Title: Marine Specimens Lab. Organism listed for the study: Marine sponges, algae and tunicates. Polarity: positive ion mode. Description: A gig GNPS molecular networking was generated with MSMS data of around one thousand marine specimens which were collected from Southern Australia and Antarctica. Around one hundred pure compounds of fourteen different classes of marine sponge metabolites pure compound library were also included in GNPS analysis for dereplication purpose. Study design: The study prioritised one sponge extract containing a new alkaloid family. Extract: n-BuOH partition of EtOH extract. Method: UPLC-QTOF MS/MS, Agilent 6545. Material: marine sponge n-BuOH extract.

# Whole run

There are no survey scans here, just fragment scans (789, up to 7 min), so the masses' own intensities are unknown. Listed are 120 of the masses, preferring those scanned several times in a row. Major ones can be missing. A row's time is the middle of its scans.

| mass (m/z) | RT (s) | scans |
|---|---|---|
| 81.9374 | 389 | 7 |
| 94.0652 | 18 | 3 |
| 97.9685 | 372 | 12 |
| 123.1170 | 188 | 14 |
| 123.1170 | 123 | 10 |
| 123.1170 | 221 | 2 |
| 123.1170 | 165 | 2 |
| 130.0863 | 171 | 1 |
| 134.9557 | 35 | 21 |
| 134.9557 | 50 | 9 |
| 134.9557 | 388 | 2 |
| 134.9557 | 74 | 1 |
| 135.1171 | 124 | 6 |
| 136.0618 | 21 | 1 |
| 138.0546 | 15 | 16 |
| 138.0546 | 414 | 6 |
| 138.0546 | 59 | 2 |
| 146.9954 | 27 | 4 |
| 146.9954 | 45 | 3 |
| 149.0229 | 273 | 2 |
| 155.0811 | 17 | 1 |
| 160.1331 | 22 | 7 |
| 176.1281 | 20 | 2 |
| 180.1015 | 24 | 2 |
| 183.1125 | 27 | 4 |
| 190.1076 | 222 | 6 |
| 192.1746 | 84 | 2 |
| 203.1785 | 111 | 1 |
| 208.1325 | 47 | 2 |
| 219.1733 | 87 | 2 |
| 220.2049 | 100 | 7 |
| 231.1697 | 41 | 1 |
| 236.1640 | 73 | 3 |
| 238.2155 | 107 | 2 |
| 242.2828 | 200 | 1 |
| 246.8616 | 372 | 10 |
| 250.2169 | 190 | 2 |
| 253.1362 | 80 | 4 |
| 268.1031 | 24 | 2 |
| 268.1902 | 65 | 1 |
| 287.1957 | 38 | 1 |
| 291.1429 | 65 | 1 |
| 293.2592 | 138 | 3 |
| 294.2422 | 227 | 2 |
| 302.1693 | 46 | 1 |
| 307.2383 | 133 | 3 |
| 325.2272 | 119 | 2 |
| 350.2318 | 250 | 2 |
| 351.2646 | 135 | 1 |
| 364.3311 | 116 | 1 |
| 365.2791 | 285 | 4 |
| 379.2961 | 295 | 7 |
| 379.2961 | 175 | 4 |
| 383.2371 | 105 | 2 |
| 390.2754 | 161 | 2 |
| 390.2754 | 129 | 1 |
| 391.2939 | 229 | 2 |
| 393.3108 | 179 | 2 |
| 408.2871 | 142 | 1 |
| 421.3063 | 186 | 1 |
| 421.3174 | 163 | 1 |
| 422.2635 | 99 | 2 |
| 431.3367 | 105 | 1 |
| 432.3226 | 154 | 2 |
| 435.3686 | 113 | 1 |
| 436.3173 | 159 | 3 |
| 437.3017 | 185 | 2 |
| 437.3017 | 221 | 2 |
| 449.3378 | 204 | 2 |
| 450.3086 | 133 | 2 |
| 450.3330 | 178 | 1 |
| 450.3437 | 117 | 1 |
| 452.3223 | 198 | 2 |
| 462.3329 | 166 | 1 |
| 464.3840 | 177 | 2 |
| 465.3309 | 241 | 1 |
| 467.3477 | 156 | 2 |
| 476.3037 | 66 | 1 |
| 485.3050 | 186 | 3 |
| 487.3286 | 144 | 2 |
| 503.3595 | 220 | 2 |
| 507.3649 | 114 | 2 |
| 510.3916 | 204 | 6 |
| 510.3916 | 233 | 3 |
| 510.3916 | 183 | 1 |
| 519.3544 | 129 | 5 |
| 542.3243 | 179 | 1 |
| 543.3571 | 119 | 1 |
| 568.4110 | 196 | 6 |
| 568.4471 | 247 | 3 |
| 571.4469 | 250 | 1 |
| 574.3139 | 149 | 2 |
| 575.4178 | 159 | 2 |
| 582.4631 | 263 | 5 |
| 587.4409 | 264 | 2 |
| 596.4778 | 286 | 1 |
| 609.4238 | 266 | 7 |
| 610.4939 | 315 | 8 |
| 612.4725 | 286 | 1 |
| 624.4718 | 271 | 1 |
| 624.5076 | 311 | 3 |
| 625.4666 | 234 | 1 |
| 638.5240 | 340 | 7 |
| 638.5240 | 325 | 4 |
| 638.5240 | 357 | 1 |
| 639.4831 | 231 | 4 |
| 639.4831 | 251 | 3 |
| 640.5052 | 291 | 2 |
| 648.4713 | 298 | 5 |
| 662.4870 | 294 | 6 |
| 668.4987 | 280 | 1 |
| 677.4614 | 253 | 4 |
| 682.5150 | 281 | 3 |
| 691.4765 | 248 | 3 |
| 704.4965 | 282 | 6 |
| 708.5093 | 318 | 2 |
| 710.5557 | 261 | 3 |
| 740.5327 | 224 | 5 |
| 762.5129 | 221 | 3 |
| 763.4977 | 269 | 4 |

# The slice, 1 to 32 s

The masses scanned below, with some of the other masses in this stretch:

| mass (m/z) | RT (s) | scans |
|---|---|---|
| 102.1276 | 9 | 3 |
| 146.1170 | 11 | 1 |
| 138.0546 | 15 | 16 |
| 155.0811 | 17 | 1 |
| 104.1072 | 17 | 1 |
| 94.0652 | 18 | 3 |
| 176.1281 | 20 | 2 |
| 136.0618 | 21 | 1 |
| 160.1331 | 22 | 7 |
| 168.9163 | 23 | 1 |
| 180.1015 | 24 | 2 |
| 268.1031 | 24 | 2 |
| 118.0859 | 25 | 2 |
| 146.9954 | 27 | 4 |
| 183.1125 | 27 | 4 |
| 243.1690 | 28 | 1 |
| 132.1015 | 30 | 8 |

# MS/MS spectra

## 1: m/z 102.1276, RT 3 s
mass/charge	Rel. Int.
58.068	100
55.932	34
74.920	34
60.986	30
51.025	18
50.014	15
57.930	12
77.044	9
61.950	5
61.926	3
The ion is C6H16N+. This scan alone may not settle the call. Some main peaks are unassigned, so the spectrum may be mixed.

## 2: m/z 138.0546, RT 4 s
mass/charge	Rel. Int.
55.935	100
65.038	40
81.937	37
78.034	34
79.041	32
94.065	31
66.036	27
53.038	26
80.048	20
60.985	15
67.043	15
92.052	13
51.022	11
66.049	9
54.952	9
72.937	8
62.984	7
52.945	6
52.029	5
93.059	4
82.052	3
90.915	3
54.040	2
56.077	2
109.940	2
The ion is C7H8NO2+. Confidence 1.00. Class: Pyridines and derivatives.
Assigned peaks:
- 51.022 C4H3+ (loss of C3H5NO2)
- 53.038 C4H5+ (loss of C3H3NO2)
- 65.038 C5H5+ (loss of C2H3NO2)
- 78.034 C5H4N+ (loss of C2H4O2)
- 80.048 C5H6N+ (loss of C2H2O2)
- 94.065 C6H8N+ (loss of CO2)

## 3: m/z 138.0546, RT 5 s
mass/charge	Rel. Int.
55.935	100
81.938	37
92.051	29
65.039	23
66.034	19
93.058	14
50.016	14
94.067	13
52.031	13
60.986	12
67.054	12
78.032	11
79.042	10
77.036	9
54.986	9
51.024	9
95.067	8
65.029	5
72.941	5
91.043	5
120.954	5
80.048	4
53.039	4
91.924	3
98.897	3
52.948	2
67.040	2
The ion is C7H8NO2+. Some main peaks are unassigned, so the spectrum may be mixed.

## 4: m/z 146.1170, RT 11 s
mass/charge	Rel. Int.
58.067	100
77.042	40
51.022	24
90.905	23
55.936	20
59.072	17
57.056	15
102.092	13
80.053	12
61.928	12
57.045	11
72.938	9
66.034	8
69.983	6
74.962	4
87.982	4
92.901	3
The ion is C7H16NO2+. Confidence 0.99.
Assigned peaks:
- 51.022 C4H3+
- 58.067 C3H8N+ (loss of C4H8O2)
- 66.034 C4H4N+
- 102.092 C5H12NO+ (loss of C2H4O)

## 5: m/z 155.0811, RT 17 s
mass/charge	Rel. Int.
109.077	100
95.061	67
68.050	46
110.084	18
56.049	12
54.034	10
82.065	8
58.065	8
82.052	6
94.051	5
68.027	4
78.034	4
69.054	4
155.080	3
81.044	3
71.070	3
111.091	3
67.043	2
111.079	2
C7H11N2O2+; most likely C7H10N2O2 as [M+H]+. No structure assigned. Confidence 0.82.
Assigned peaks:
- 54.034 C3H4N+
- 56.049 C3H6N+ (loss of C4H5NO2)
- 58.065 C3H8N+ (loss of C4H3NO2)
- 68.050 C4H6N+ (loss of C3H5NO2)
- 78.034 C5H4N+ (loss of C2H7NO2)
- 82.065 C5H8N+ (loss of C2H3NO2)
- 95.061 C5H7N2+ (loss of C2H4O2)
- 109.077 C6H9N2+ (loss of CH2O2)
- 155.080 precursor

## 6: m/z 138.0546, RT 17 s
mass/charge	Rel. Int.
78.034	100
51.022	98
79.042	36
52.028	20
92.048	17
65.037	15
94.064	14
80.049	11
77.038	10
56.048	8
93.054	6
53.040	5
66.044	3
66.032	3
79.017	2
The ion is C7H8NO2+. Confidence 1.00.
Assigned peaks:
- 51.022 C4H3+ (loss of C3H5NO2)
- 53.040 C4H5+ (loss of C3H3NO2)
- 56.048 C3H6N+ (loss of C4H2O2)
- 77.038 C6H5+ (loss of CH3NO2)
- 78.034 C5H4N+ (loss of C2H4O2)
- 80.049 C5H6N+ (loss of C2H2O2)
- 92.048 C6H6N+ (loss of CH2O2)
- 94.064 C6H8N+ (loss of CO2)

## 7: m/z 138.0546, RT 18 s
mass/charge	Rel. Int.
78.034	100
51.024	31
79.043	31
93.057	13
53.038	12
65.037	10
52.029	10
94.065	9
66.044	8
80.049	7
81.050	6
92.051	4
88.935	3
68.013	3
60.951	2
The ion is C7H8NO2+. Confidence 1.00. Class: Pyridines and derivatives.
Assigned peaks:
- 51.024 C4H3+ (loss of C3H5NO2)
- 53.038 C4H5+ (loss of C3H3NO2)
- 78.034 C5H4N+ (loss of C2H4O2)
- 94.065 C6H8N+ (loss of CO2)

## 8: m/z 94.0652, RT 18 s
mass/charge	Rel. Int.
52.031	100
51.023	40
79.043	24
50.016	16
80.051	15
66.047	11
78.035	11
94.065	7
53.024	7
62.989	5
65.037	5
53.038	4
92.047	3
The ion is C6H8N+. Confidence 1.00.
Assigned peaks:
- 51.023 C4H3+ (loss of C2H5N)
- 78.035 C5H4N+ (loss of CH4)
- 80.051 C5H6N+ (loss of CH2)
- 94.065 precursor

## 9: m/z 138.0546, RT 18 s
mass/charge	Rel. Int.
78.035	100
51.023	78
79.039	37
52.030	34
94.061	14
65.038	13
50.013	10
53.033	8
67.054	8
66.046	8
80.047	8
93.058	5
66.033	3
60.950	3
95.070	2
The ion is C7H8NO2+. Confidence 1.00.
Assigned peaks:
- 51.023 C4H3+ (loss of C3H5NO2)
- 65.038 C5H5+ (loss of C2H3NO2)
- 67.054 C5H7+ (loss of C2HNO2)
- 78.035 C5H4N+ (loss of C2H4O2)

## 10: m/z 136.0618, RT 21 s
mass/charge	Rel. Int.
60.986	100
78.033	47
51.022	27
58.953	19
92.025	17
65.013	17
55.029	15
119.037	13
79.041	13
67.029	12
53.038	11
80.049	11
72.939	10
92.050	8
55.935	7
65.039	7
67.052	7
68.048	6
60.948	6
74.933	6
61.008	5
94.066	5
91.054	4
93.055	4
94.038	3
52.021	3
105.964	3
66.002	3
The ion is C5H6N5+.

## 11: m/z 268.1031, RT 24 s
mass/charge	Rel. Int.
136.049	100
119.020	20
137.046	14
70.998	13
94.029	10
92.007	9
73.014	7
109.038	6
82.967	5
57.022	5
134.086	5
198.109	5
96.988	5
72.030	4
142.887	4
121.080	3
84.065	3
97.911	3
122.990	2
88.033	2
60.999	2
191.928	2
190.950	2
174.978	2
C10H14N5O4+; most likely C10H13N5O4 as [M+H]+. No structure assigned. Confidence 0.94.
Assigned peaks:
- 94.029 C5H4NO+
- 136.049 C6H6N3O+
- 137.046 C5H5N4O+

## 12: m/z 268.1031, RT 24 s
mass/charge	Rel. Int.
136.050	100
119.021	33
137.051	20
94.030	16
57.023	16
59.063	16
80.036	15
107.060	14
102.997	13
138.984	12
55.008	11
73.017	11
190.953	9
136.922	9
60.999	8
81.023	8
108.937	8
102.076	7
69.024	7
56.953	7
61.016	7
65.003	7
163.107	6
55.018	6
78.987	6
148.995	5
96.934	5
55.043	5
C10H14N5O4+; most likely C10H13N5O4 as [M+H]+. No structure assigned. Confidence 0.90.
Assigned peaks:
- 55.018 C3H3O+
- 65.003 C4HO+
- 94.030 C5H4NO+
- 107.060 C6H7N2+
- 136.050 C6H6N3O+

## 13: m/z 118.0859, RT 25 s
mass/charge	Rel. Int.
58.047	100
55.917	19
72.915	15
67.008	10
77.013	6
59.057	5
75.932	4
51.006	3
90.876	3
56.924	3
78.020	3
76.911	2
Ion formula probably C5H12NO2+. Some main peaks are unassigned, so the spectrum may be mixed.

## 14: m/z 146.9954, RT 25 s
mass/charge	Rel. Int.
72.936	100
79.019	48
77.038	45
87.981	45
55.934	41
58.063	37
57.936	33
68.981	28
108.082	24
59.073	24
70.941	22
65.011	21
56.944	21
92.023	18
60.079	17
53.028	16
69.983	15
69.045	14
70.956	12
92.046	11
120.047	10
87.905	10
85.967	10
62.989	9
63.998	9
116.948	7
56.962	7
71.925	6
Likely inorganic or metal-containing ion. This scan alone may not settle the call. Confidence 0.78.

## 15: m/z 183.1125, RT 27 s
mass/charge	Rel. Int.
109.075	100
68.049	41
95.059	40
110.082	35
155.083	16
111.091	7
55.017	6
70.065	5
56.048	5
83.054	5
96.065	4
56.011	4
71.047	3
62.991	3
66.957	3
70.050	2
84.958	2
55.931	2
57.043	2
The ion is C9H15N2O2+. Confidence 0.99.
Assigned peaks:
- 55.017 C3H3O+
- 56.048 C3H6N+
- 68.049 C4H6N+
- 70.065 C4H8N+
- 95.059 C5H7N2+ (loss of C4H8O2)
- 109.075 C6H9N2+ (loss of C3H6O2)
- 111.091 C6H11N2+ (loss of C3H4O2)
- 155.083 C7H11N2O2+ (loss of C2H4)

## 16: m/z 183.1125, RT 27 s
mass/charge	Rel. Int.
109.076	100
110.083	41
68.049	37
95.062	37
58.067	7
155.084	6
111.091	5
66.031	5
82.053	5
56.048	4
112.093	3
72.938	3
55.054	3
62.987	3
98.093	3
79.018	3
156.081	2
The ion is C9H15N2O2+. Confidence 0.99.
Assigned peaks:
- 68.049 C4H6N+
- 95.062 C5H7N2+ (loss of C4H8O2)
- 109.076 C6H9N2+ (loss of C3H6O2)
- 111.091 C6H11N2+ (loss of C3H4O2)

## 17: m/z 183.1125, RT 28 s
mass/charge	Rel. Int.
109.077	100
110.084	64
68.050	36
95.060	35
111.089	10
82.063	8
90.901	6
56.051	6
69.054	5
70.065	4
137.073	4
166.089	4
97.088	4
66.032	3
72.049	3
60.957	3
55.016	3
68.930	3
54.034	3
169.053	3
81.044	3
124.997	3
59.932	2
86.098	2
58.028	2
The ion is C9H15N2O2+. Confidence 0.99.
Assigned peaks:
- 68.050 C4H6N+
- 70.065 C4H8N+
- 95.060 C5H7N2+ (loss of C4H8O2)
- 109.077 C6H9N2+ (loss of C3H6O2)

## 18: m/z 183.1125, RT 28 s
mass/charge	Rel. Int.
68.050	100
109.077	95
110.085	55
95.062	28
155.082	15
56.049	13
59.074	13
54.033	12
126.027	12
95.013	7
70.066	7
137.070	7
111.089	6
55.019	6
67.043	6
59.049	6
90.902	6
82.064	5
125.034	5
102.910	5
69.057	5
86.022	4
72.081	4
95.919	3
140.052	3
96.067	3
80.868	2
The ion is C9H15N2O2+. Confidence 0.99.
Assigned peaks:
- 54.033 C3H4N+
- 55.019 C3H3O+
- 56.049 C3H6N+
- 59.049 C3H7O+
- 68.050 C4H6N+
- 70.066 C4H8N+
- 82.064 C5H8N+
- 95.013 C5H3O2+ (loss of C4H12N2)
- 109.077 C6H9N2+ (loss of C3H6O2)
- 125.034 C5H5N2O2+ (loss of C4H10)
- 137.070 C7H9N2O+ (loss of C2H6O)
- 155.082 C7H11N2O2+ (loss of C2H4)

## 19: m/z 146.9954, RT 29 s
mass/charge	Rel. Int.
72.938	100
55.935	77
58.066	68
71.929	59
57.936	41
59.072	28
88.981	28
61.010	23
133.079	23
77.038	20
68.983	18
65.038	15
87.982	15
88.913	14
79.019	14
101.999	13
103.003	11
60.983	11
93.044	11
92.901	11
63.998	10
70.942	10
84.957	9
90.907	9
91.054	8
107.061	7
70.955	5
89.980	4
Likely inorganic or metal-containing ion. This scan alone may not settle the call. Confidence 0.78.

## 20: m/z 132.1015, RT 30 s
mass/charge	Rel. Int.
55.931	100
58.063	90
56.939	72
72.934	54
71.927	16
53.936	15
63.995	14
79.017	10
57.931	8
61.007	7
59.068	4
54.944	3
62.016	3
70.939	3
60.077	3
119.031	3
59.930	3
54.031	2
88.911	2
Ion formula probably C6H14NO2+. This scan alone may not settle the call. Some main peaks are unassigned, so the spectrum may be mixed.

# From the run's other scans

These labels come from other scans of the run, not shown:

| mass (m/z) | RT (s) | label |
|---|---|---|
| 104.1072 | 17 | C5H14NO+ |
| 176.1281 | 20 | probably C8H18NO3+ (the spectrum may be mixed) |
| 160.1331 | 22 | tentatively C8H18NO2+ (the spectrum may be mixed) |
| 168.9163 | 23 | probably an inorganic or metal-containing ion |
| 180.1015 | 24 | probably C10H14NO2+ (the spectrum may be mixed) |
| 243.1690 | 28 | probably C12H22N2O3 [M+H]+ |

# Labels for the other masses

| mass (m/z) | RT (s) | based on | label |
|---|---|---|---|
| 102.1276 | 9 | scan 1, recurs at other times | probably C6H16N+ (the spectrum may be mixed) (perhaps background, or a peak's tail) |
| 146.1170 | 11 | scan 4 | C7H16NO2+ |
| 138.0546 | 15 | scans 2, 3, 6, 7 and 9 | C7H8NO2+ |
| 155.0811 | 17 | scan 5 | probably C7H10N2O2 [M+H]+ |
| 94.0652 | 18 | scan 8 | C6H8N+ |
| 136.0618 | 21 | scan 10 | probably C5H6N5+ |
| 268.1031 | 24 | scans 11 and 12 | probably C10H13N5O4 [M+H]+ |
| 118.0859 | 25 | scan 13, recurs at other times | tentatively C5H12NO2+ (the spectrum may be mixed) (perhaps background, or a peak's tail) |
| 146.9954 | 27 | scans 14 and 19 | probably an inorganic or metal-containing ion |
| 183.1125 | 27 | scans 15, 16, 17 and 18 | C9H15N2O2+ |
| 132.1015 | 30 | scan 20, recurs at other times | tentatively C6H14NO2+ (the spectrum may be mixed) (perhaps background, or a peak's tail) |